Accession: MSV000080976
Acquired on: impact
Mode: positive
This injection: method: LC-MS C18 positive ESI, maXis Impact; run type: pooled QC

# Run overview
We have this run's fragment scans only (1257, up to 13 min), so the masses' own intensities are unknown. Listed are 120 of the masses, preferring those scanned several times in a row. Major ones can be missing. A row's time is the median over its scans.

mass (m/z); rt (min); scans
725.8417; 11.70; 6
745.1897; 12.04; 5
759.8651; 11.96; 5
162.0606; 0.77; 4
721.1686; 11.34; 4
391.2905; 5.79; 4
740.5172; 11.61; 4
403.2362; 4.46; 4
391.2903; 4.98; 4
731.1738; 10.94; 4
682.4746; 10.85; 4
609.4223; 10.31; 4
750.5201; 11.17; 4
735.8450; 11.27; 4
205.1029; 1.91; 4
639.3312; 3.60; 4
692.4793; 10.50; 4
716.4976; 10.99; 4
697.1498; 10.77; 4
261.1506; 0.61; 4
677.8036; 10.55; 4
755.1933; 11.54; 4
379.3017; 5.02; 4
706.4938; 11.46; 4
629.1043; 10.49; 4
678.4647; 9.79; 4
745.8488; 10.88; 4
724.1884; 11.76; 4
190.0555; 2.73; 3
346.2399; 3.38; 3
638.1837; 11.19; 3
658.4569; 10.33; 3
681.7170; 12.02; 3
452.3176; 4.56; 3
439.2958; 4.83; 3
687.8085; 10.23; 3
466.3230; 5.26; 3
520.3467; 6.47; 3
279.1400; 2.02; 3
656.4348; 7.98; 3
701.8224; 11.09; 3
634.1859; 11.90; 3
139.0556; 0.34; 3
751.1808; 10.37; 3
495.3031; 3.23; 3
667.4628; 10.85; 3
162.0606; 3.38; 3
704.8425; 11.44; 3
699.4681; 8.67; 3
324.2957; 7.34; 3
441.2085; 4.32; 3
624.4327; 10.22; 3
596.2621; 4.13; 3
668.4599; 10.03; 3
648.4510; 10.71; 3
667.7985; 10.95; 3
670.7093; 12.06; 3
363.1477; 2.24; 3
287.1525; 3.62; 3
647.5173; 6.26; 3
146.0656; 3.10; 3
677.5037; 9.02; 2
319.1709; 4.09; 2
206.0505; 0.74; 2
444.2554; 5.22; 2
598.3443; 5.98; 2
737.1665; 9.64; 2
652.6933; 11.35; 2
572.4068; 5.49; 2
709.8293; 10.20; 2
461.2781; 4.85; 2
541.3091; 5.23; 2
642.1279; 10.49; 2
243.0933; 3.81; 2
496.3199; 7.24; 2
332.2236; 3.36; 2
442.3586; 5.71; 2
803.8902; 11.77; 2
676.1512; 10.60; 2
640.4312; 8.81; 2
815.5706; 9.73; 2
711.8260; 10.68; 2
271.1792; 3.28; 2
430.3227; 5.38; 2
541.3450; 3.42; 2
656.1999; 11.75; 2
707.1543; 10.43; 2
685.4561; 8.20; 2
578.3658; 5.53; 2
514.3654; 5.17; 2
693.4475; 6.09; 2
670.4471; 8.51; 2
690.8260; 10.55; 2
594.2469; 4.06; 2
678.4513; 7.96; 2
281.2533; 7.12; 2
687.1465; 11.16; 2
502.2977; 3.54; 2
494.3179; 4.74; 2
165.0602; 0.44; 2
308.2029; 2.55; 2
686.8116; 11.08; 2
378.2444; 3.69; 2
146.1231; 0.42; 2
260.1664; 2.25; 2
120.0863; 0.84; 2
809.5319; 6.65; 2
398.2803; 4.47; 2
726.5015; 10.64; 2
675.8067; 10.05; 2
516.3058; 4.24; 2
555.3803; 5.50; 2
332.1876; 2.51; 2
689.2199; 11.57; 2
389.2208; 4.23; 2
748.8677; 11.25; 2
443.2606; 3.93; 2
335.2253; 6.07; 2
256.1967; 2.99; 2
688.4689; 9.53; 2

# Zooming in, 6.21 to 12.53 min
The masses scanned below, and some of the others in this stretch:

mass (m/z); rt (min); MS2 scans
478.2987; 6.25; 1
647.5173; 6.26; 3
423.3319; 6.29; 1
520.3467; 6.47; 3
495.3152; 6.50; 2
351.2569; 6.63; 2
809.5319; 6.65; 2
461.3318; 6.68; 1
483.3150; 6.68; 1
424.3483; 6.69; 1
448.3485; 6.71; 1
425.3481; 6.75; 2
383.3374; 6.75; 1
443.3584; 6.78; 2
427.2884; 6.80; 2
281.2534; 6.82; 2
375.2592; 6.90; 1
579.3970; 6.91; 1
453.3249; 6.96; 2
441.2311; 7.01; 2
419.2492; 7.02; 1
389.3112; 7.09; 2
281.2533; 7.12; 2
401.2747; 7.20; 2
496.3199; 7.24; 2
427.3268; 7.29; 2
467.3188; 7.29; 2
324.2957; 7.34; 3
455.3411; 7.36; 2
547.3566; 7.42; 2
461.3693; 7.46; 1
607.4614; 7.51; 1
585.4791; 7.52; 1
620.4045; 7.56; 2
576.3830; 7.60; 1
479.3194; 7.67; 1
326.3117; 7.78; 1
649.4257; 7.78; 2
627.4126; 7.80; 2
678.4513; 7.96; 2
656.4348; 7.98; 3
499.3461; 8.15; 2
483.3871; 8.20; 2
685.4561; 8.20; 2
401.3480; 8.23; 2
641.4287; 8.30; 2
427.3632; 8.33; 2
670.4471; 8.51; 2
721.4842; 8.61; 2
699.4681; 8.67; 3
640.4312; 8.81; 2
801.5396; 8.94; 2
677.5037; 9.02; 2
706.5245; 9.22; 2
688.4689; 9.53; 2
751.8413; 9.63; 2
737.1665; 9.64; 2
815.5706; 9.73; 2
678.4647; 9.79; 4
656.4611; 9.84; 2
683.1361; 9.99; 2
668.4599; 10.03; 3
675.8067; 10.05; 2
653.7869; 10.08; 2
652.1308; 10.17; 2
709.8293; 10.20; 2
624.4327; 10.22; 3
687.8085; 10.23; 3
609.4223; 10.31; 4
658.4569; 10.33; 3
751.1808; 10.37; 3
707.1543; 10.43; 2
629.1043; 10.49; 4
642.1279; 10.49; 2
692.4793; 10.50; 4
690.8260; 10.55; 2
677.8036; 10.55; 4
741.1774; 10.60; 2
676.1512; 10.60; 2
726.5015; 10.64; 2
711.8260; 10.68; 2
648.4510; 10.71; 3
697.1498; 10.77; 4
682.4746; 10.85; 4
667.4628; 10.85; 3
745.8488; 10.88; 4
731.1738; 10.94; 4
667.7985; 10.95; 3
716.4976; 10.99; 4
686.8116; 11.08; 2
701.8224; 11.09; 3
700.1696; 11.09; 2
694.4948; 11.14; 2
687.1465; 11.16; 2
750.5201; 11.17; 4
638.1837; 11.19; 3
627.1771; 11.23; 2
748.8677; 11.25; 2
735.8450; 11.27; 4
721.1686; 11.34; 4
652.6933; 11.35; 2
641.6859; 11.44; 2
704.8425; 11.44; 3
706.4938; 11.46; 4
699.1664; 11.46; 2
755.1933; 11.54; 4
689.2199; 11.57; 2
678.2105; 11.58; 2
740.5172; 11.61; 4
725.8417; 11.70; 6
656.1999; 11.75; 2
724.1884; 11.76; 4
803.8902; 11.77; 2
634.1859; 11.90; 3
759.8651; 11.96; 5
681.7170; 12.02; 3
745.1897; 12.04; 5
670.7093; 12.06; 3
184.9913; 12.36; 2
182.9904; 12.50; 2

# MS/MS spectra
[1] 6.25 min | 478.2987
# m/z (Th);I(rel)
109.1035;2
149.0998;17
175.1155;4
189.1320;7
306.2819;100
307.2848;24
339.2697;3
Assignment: Tentatively the lipid LPE 18:2 (C23H44NO7P, [M+H]+). A better scan would help confirm this.
Assigned peaks:
306.2819: C20H36NO+

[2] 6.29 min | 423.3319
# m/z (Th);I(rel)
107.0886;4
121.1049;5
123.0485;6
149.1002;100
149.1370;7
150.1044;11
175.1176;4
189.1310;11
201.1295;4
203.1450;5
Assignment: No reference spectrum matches. Candidate ion formulas, none certain: C26H47O2S+ 0.66. The first would be C26H46O2S as [M+H]+. Assuming C26H47O2S+: assigned product ions: 203.1450 C14H19O+, 201.1295 C14H17O+, 189.1310 C10H21OS+, 149.1002 C7H17OS+, 123.0485 C4H11O2S+.

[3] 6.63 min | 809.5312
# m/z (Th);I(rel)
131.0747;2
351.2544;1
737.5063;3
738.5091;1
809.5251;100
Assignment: Ion formula probably C39H78NaO15+. Another ion of the same compound would help confirm this.

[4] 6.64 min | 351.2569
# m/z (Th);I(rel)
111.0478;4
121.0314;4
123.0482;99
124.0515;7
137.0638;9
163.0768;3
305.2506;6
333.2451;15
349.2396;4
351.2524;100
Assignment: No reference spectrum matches. Candidate ion formulas, none certain: C18H39O4S+ 0.24. Neutral losses: H2O to 333.2451.

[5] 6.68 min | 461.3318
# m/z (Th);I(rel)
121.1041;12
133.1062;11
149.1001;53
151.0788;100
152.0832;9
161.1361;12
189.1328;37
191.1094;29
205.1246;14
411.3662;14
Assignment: Ion formula probably C28H45O5+. A better scan would help confirm this. Much of the strong signal is not assigned to this ion.

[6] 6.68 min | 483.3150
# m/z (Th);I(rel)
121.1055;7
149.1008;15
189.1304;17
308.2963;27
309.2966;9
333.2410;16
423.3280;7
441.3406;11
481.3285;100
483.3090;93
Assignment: Ion formula probably C28H44NaO5+. Another ion of the same compound would help confirm this. Much of the strong signal is not assigned to this ion.

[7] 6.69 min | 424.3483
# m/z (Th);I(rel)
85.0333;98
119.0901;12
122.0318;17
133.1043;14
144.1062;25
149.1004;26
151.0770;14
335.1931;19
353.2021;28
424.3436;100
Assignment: Ion formula probably C25H46NO4+. A better scan would help confirm this. Much of the strong signal is not assigned to this ion.

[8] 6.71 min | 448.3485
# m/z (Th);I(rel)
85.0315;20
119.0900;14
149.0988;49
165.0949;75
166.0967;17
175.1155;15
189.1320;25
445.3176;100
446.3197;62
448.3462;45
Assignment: Ion formula probably C27H46NO4+. A better scan would help confirm this. Much of the strong signal is not assigned to this ion.

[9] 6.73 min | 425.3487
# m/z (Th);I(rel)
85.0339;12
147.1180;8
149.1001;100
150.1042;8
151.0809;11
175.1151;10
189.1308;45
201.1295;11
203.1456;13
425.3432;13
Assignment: Ion formula probably C29H45O2+. Much of the strong signal is not assigned to this ion.

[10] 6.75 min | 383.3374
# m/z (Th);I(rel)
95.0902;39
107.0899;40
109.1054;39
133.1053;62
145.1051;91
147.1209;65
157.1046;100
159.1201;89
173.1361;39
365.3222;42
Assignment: The ion is C27H43O+. Much of the strong signal is not assigned to this ion.

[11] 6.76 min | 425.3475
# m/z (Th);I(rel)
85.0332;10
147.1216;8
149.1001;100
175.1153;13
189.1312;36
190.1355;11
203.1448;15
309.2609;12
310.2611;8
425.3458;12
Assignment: Ion formula probably C29H45O2+. Much of the strong signal is not assigned to this ion.

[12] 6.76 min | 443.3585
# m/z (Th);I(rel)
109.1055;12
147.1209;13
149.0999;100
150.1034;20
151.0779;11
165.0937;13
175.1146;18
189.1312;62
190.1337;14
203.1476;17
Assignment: Ion formula probably C29H47O3+. A better scan would help confirm this. Much of the strong signal is not assigned to this ion.

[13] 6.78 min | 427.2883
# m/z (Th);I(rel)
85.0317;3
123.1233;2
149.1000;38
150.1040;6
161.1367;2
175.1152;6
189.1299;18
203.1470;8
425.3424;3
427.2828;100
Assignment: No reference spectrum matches. Candidate ion formulas, none certain: C24H43O4S+ 0.09.

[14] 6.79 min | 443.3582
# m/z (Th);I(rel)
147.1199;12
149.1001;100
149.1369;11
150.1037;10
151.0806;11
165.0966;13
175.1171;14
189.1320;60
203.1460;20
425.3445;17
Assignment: Ion formula probably C29H47O3+. A better scan would help confirm this. Much of the strong signal is not assigned to this ion.

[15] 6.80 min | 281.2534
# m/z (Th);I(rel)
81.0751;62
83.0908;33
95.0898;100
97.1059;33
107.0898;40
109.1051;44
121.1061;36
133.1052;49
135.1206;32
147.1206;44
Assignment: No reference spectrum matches. Formula: undetermined.

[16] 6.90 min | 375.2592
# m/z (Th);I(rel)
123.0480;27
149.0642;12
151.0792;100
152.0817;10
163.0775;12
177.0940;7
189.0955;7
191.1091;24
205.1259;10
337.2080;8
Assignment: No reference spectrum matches. Candidate ion formulas, none certain: C20H39O4S+ 0.21.

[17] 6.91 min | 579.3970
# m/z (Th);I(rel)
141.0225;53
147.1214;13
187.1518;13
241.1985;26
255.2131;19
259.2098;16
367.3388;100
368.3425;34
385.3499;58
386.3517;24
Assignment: Ion formula probably C33H55O8+. A better scan would help confirm this.
Assigned peaks:
241.1985: C18H25+
255.2131: C19H27+
367.3388: C27H43+
385.3499: C27H45O+

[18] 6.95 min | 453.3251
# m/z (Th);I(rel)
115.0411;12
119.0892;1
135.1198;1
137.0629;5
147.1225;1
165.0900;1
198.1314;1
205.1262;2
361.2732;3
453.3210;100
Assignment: C24H46NaO6+; most likely C24H46O6 as [M+Na]+. No structure assigned. A better scan would help confirm this.
Assigned peaks:
115.0411: C5H7O3+
165.0900: C8H14NaO2+
453.3210: precursor

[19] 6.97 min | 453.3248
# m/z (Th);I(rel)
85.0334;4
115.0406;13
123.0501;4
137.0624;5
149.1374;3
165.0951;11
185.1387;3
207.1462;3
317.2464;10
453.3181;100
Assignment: Ion formula probably C24H46NaO6+. A better scan would help confirm this.

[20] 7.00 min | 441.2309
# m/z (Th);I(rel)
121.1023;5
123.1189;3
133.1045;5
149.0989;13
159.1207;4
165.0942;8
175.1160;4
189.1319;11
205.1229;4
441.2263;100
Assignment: Ion formula probably C24H34NaO6+. A better scan would help confirm this.

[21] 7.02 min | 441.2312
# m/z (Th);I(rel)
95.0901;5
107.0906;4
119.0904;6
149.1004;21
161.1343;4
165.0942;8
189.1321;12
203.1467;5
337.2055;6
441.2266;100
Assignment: Ion formula probably C24H34NaO6+. A better scan would help confirm this.

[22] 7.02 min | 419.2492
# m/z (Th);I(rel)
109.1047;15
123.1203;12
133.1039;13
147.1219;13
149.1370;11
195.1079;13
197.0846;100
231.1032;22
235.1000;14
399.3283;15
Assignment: Ion formula probably C24H35O6+. A better scan would help confirm this. Much of the strong signal is not assigned to this ion.

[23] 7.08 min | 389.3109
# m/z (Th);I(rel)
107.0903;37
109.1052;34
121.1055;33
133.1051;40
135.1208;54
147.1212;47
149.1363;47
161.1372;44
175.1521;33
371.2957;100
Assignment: The ion is C25H41O3+. A better scan would help confirm this. Much of the strong signal is not assigned to this ion.

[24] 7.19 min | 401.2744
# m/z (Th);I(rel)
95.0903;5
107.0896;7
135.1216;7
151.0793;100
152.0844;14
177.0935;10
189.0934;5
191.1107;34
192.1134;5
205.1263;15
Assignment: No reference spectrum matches. Candidate ion formulas, none certain: C22H41O4S+ 0.33.

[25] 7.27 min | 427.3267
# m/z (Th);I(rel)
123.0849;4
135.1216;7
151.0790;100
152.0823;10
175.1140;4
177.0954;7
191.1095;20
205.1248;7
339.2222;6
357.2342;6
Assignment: Ion formula probably C28H43O3+. Much of the strong signal is not assigned to this ion.

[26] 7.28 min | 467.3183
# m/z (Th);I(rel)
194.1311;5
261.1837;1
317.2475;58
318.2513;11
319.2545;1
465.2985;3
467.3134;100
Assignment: Ion formula probably C28H44NaO4+. A better scan would help confirm this.

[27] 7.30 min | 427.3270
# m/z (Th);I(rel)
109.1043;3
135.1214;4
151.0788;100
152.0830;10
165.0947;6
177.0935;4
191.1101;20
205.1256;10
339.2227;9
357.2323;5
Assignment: Ion formula probably C28H43O3+. Much of the strong signal is not assigned to this ion.

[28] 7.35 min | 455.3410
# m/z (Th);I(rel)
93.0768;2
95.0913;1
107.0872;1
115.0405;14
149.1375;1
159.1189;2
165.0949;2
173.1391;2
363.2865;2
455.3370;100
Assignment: C24H48NaO6+; most likely C24H48O6 as [M+Na]+. No structure assigned. Likely class: Fatty Acyls. A better scan would help confirm this.
Assigned peaks:
107.0872: C8H11+
115.0405: C5H7O3+
159.1189: C12H15+
363.2865: C21H40NaO3+ (C3H8O3 lost)
455.3370: precursor

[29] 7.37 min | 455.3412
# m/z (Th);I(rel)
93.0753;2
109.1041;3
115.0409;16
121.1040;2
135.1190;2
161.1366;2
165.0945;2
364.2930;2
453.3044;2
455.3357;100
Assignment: C24H48NaO6+; most likely C24H48O6 as [M+Na]+. No structure assigned. Likely class: Fatty Acyls. A better scan would help confirm this.
Assigned peaks:
115.0409: C5H7O3+
135.1190: C10H15+
455.3357: precursor

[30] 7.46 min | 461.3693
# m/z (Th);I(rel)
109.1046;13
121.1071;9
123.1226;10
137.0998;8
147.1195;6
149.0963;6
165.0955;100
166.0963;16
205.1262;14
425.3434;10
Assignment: Ion formula probably C29H49O4+. A better scan would help confirm this. Much of the strong signal is not assigned to this ion.

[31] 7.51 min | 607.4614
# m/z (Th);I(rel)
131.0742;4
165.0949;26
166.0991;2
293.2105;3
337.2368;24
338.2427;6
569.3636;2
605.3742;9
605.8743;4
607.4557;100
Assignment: Ion formula probably C34H64NaO7+. A better scan would help confirm this.

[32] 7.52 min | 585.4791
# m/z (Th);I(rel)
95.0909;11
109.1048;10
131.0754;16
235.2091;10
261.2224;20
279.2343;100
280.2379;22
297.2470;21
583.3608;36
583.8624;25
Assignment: Ion formula probably C34H65O7+.
Assigned peaks:
235.2091: C16H27O+
261.2224: C18H29O+
279.2343: C18H31O2+
297.2470: C18H33O3+

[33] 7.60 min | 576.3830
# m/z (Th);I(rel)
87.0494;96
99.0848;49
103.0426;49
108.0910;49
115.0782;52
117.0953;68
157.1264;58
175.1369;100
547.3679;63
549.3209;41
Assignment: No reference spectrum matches. Formula: undetermined.

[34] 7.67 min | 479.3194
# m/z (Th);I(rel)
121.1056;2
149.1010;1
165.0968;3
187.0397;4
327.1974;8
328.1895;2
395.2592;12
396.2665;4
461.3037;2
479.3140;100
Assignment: Ion formula probably C29H44NaO4+. A better scan would help confirm this.
Assigned peaks:
187.0397: C11H7O3+
461.3037: C29H42NaO3+ (H2O lost)
479.3140: precursor
Candidates for C29H44O4 [M+Na]+, with the chance of each:
Callystatin A, CCC(C=CC1CC=CC(=O)O1)=CC(C)CC=CC(C)=CC(C)C(=O)C(C)C(O)C(C)CC (0.22)
COc1cc(C)c(OC)c(CC=C(C)CCC=C(C)CCCC(C)C(=O)CC2OC2(C)C)c1 (0.04)
not listed (0.74)

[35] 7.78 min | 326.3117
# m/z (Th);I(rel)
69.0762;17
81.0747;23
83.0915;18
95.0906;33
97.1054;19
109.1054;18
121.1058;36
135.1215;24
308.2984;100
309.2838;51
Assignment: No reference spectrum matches. Formula: undetermined. Neutral losses: NH3 to 309.2838.

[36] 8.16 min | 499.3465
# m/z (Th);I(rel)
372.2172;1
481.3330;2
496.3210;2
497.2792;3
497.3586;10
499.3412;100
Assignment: Ion formula probably C29H48NaO5+. A better scan would help confirm this.

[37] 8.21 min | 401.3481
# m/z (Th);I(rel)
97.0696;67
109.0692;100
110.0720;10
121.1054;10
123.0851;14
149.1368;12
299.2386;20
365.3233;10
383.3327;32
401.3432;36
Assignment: C27H45O2+; most likely C27H44O2 as [M+H]+. No structure assigned. Much of the strong signal is not assigned to this ion.

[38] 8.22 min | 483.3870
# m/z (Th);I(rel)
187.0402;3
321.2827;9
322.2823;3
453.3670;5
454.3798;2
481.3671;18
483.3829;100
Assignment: Ion formula probably C30H52NaO3+. A better scan would help confirm this.

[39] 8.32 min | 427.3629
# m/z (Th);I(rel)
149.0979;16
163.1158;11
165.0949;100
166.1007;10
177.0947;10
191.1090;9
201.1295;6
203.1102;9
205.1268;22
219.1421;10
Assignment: Ion formula probably C29H47O2+. A better scan would help confirm this. Much of the strong signal is not assigned to this ion.

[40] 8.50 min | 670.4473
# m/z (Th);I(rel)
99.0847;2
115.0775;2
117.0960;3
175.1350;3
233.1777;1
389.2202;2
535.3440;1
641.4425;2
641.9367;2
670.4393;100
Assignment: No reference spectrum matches. Formula: undetermined.

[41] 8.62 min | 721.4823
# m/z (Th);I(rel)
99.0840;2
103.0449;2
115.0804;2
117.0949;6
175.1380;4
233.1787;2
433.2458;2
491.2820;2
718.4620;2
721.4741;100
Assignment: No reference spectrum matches. Formula: undetermined.

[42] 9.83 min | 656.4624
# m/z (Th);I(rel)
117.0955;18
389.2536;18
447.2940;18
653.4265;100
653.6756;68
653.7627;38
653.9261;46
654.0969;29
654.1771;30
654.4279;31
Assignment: Ion formula probably C32H66NO12+. This spectrum alone may not be enough to confirm it. Much of the strong signal is not assigned to this ion.

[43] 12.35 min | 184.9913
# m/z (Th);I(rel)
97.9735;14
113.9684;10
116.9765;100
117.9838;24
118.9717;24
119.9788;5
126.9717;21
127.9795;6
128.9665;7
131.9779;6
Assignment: Reads as inorganic or metal-containing ion.

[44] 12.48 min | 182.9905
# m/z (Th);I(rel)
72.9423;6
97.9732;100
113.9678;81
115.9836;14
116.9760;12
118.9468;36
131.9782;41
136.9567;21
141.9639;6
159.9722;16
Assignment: Reads as inorganic or metal-containing ion.

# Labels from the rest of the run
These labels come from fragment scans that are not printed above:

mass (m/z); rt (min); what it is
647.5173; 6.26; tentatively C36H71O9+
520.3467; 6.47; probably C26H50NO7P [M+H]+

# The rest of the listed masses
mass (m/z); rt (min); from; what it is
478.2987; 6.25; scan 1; tentatively LPE 18:2, C23H44NO7P [M+H]+
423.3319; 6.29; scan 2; unassigned
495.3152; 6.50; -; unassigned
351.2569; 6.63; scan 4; unassigned
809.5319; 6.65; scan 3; tentatively C39H78NaO15+
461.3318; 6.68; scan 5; tentatively C28H45O5+ (the spectrum may be mixed)
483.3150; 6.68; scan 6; tentatively C28H44NaO5+ (the spectrum may be mixed)
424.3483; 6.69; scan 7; tentatively C25H46NO4+ (the spectrum may be mixed)
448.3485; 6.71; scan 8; tentatively C27H46NO4+ (the spectrum may be mixed)
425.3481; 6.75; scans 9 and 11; tentatively C29H45O2+ (the spectrum may be mixed)
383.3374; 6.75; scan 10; probably C27H43O+ (the spectrum may be mixed)
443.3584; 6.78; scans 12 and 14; tentatively C29H47O3+ (the spectrum may be mixed)
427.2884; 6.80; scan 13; unassigned
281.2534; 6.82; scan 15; unassigned
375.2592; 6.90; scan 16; unassigned
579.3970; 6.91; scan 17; tentatively C33H55O8+
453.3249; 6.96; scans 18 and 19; probably C24H46O6 [M+Na]+
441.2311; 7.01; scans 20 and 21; tentatively C24H34NaO6+
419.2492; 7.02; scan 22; tentatively C24H35O6+ (the spectrum may be mixed)
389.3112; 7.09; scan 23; probably C25H41O3+ (the spectrum may be mixed)
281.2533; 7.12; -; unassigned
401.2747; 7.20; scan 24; unassigned
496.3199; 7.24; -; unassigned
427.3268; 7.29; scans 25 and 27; tentatively C28H43O3+ (the spectrum may be mixed)
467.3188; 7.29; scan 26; tentatively C28H44NaO4+
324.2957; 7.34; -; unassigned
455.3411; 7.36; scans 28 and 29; probably C24H48O6 [M+Na]+
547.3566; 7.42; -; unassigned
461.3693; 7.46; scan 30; tentatively C29H49O4+ (the spectrum may be mixed)
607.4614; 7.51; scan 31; tentatively C34H64NaO7+
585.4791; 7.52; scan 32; tentatively C34H65O7+
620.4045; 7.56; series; probably an ethoxylated polymer, one of a series 44.026 Da apart in neutral mass
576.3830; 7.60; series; probably an ethoxylated polymer, one of a series 44.026 Da apart in neutral mass
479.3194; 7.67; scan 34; tentatively C29H44NaO4+
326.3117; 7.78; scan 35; unassigned
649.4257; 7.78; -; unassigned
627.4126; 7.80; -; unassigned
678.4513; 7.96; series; probably an ethoxylated polymer, one of a series 44.026 Da apart in neutral mass
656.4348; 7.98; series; probably an ethoxylated polymer, one of a series 44.026 Da apart in neutral mass
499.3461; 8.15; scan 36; tentatively C29H48NaO5+
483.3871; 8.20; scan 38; tentatively C30H52NaO3+
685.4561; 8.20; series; probably an ethoxylated polymer, one of a series 44.026 Da apart in neutral mass
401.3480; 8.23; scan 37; probably C27H44O2 [M+H]+ (the spectrum may be mixed)
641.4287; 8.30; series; probably an ethoxylated polymer, one of a series 44.026 Da apart in neutral mass
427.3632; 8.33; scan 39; tentatively C29H47O2+ (the spectrum may be mixed)
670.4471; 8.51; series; probably an ethoxylated polymer, one of a series 44.026 Da apart in neutral mass
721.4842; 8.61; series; probably an ethoxylated polymer, one of a series 44.026 Da apart in neutral mass
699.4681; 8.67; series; probably an ethoxylated polymer, one of a series 44.026 Da apart in neutral mass
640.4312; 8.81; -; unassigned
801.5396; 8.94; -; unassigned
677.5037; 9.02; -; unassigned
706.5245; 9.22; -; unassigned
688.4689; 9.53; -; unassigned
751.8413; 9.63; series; probably an ethoxylated polymer, one of a series 44.026 Da apart in neutral mass
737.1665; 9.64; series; probably an ethoxylated polymer, one of a series 44.026 Da apart in neutral mass
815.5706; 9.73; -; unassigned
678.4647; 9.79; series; probably an ethoxylated polymer, one of a series 44.026 Da apart in neutral mass
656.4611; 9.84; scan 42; tentatively C32H66NO12+ (the spectrum may be mixed)
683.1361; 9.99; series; probably an ethoxylated polymer, one of a series 44.026 Da apart in neutral mass
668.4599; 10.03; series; probably an ethoxylated polymer, one of a series 44.026 Da apart in neutral mass
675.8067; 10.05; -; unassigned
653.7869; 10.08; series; probably an ethoxylated polymer, one of a series 44.026 Da apart in neutral mass
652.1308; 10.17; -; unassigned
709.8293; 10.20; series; probably an ethoxylated polymer, one of a series 44.026 Da apart in neutral mass
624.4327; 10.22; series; probably an ethoxylated polymer, one of a series 44.026 Da apart in neutral mass
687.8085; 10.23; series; probably an ethoxylated polymer, one of a series 44.026 Da apart in neutral mass
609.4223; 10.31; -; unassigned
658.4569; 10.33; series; probably an ethoxylated polymer, one of a series 44.026 Da apart in neutral mass
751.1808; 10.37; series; probably an ethoxylated polymer, one of a series 44.026 Da apart in neutral mass
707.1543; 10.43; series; probably an ethoxylated polymer, one of a series 44.026 Da apart in neutral mass
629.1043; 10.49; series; probably an ethoxylated polymer, one of a series 44.026 Da apart in neutral mass
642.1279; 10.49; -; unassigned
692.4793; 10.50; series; probably an ethoxylated polymer, one of a series 44.026 Da apart in neutral mass
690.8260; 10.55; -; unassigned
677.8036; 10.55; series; probably an ethoxylated polymer, one of a series 44.026 Da apart in neutral mass
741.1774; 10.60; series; probably an ethoxylated polymer, one of a series 44.026 Da apart in neutral mass
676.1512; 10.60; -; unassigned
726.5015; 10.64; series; probably an ethoxylated polymer, one of a series 44.026 Da apart in neutral mass
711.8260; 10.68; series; probably an ethoxylated polymer, one of a series 44.026 Da apart in neutral mass
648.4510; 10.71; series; probably an ethoxylated polymer, one of a series 44.026 Da apart in neutral mass
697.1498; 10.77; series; probably an ethoxylated polymer, one of a series 44.026 Da apart in neutral mass
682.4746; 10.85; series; probably an ethoxylated polymer, one of a series 44.026 Da apart in neutral mass
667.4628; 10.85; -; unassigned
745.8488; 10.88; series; probably an ethoxylated polymer, one of a series 44.026 Da apart in neutral mass
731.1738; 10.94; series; probably an ethoxylated polymer, one of a series 44.026 Da apart in neutral mass
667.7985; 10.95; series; probably an ethoxylated polymer, one of a series 44.026 Da apart in neutral mass
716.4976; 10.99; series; probably an ethoxylated polymer, one of a series 44.026 Da apart in neutral mass
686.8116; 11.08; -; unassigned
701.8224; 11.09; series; probably an ethoxylated polymer, one of a series 44.026 Da apart in neutral mass
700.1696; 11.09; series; probably an ethoxylated polymer, one of a series 44.026 Da apart in neutral mass
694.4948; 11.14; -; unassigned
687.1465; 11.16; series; probably an ethoxylated polymer, one of a series 44.026 Da apart in neutral mass
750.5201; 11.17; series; probably an ethoxylated polymer, one of a series 44.026 Da apart in neutral mass
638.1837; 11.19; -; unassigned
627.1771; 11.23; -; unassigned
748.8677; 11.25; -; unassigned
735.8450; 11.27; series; probably an ethoxylated polymer, one of a series 44.026 Da apart in neutral mass
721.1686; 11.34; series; probably an ethoxylated polymer, one of a series 44.026 Da apart in neutral mass
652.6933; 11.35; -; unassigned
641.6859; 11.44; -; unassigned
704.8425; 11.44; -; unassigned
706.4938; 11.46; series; probably an ethoxylated polymer, one of a series 44.026 Da apart in neutral mass
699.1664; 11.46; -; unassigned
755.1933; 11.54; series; probably an ethoxylated polymer, one of a series 44.026 Da apart in neutral mass
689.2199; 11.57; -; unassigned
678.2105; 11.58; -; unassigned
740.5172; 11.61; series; probably an ethoxylated polymer, one of a series 44.026 Da apart in neutral mass
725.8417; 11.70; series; probably an ethoxylated polymer, one of a series 44.026 Da apart in neutral mass
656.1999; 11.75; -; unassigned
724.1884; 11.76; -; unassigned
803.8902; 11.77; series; probably an ethoxylated polymer, one of a series 44.026 Da apart in neutral mass
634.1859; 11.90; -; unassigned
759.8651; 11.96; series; probably an ethoxylated polymer, one of a series 44.026 Da apart in neutral mass
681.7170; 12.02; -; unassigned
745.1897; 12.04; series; probably an ethoxylated polymer, one of a series 44.026 Da apart in neutral mass
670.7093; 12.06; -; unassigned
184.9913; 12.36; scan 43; probably an inorganic or metal-containing ion
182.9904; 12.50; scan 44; probably an inorganic or metal-containing ion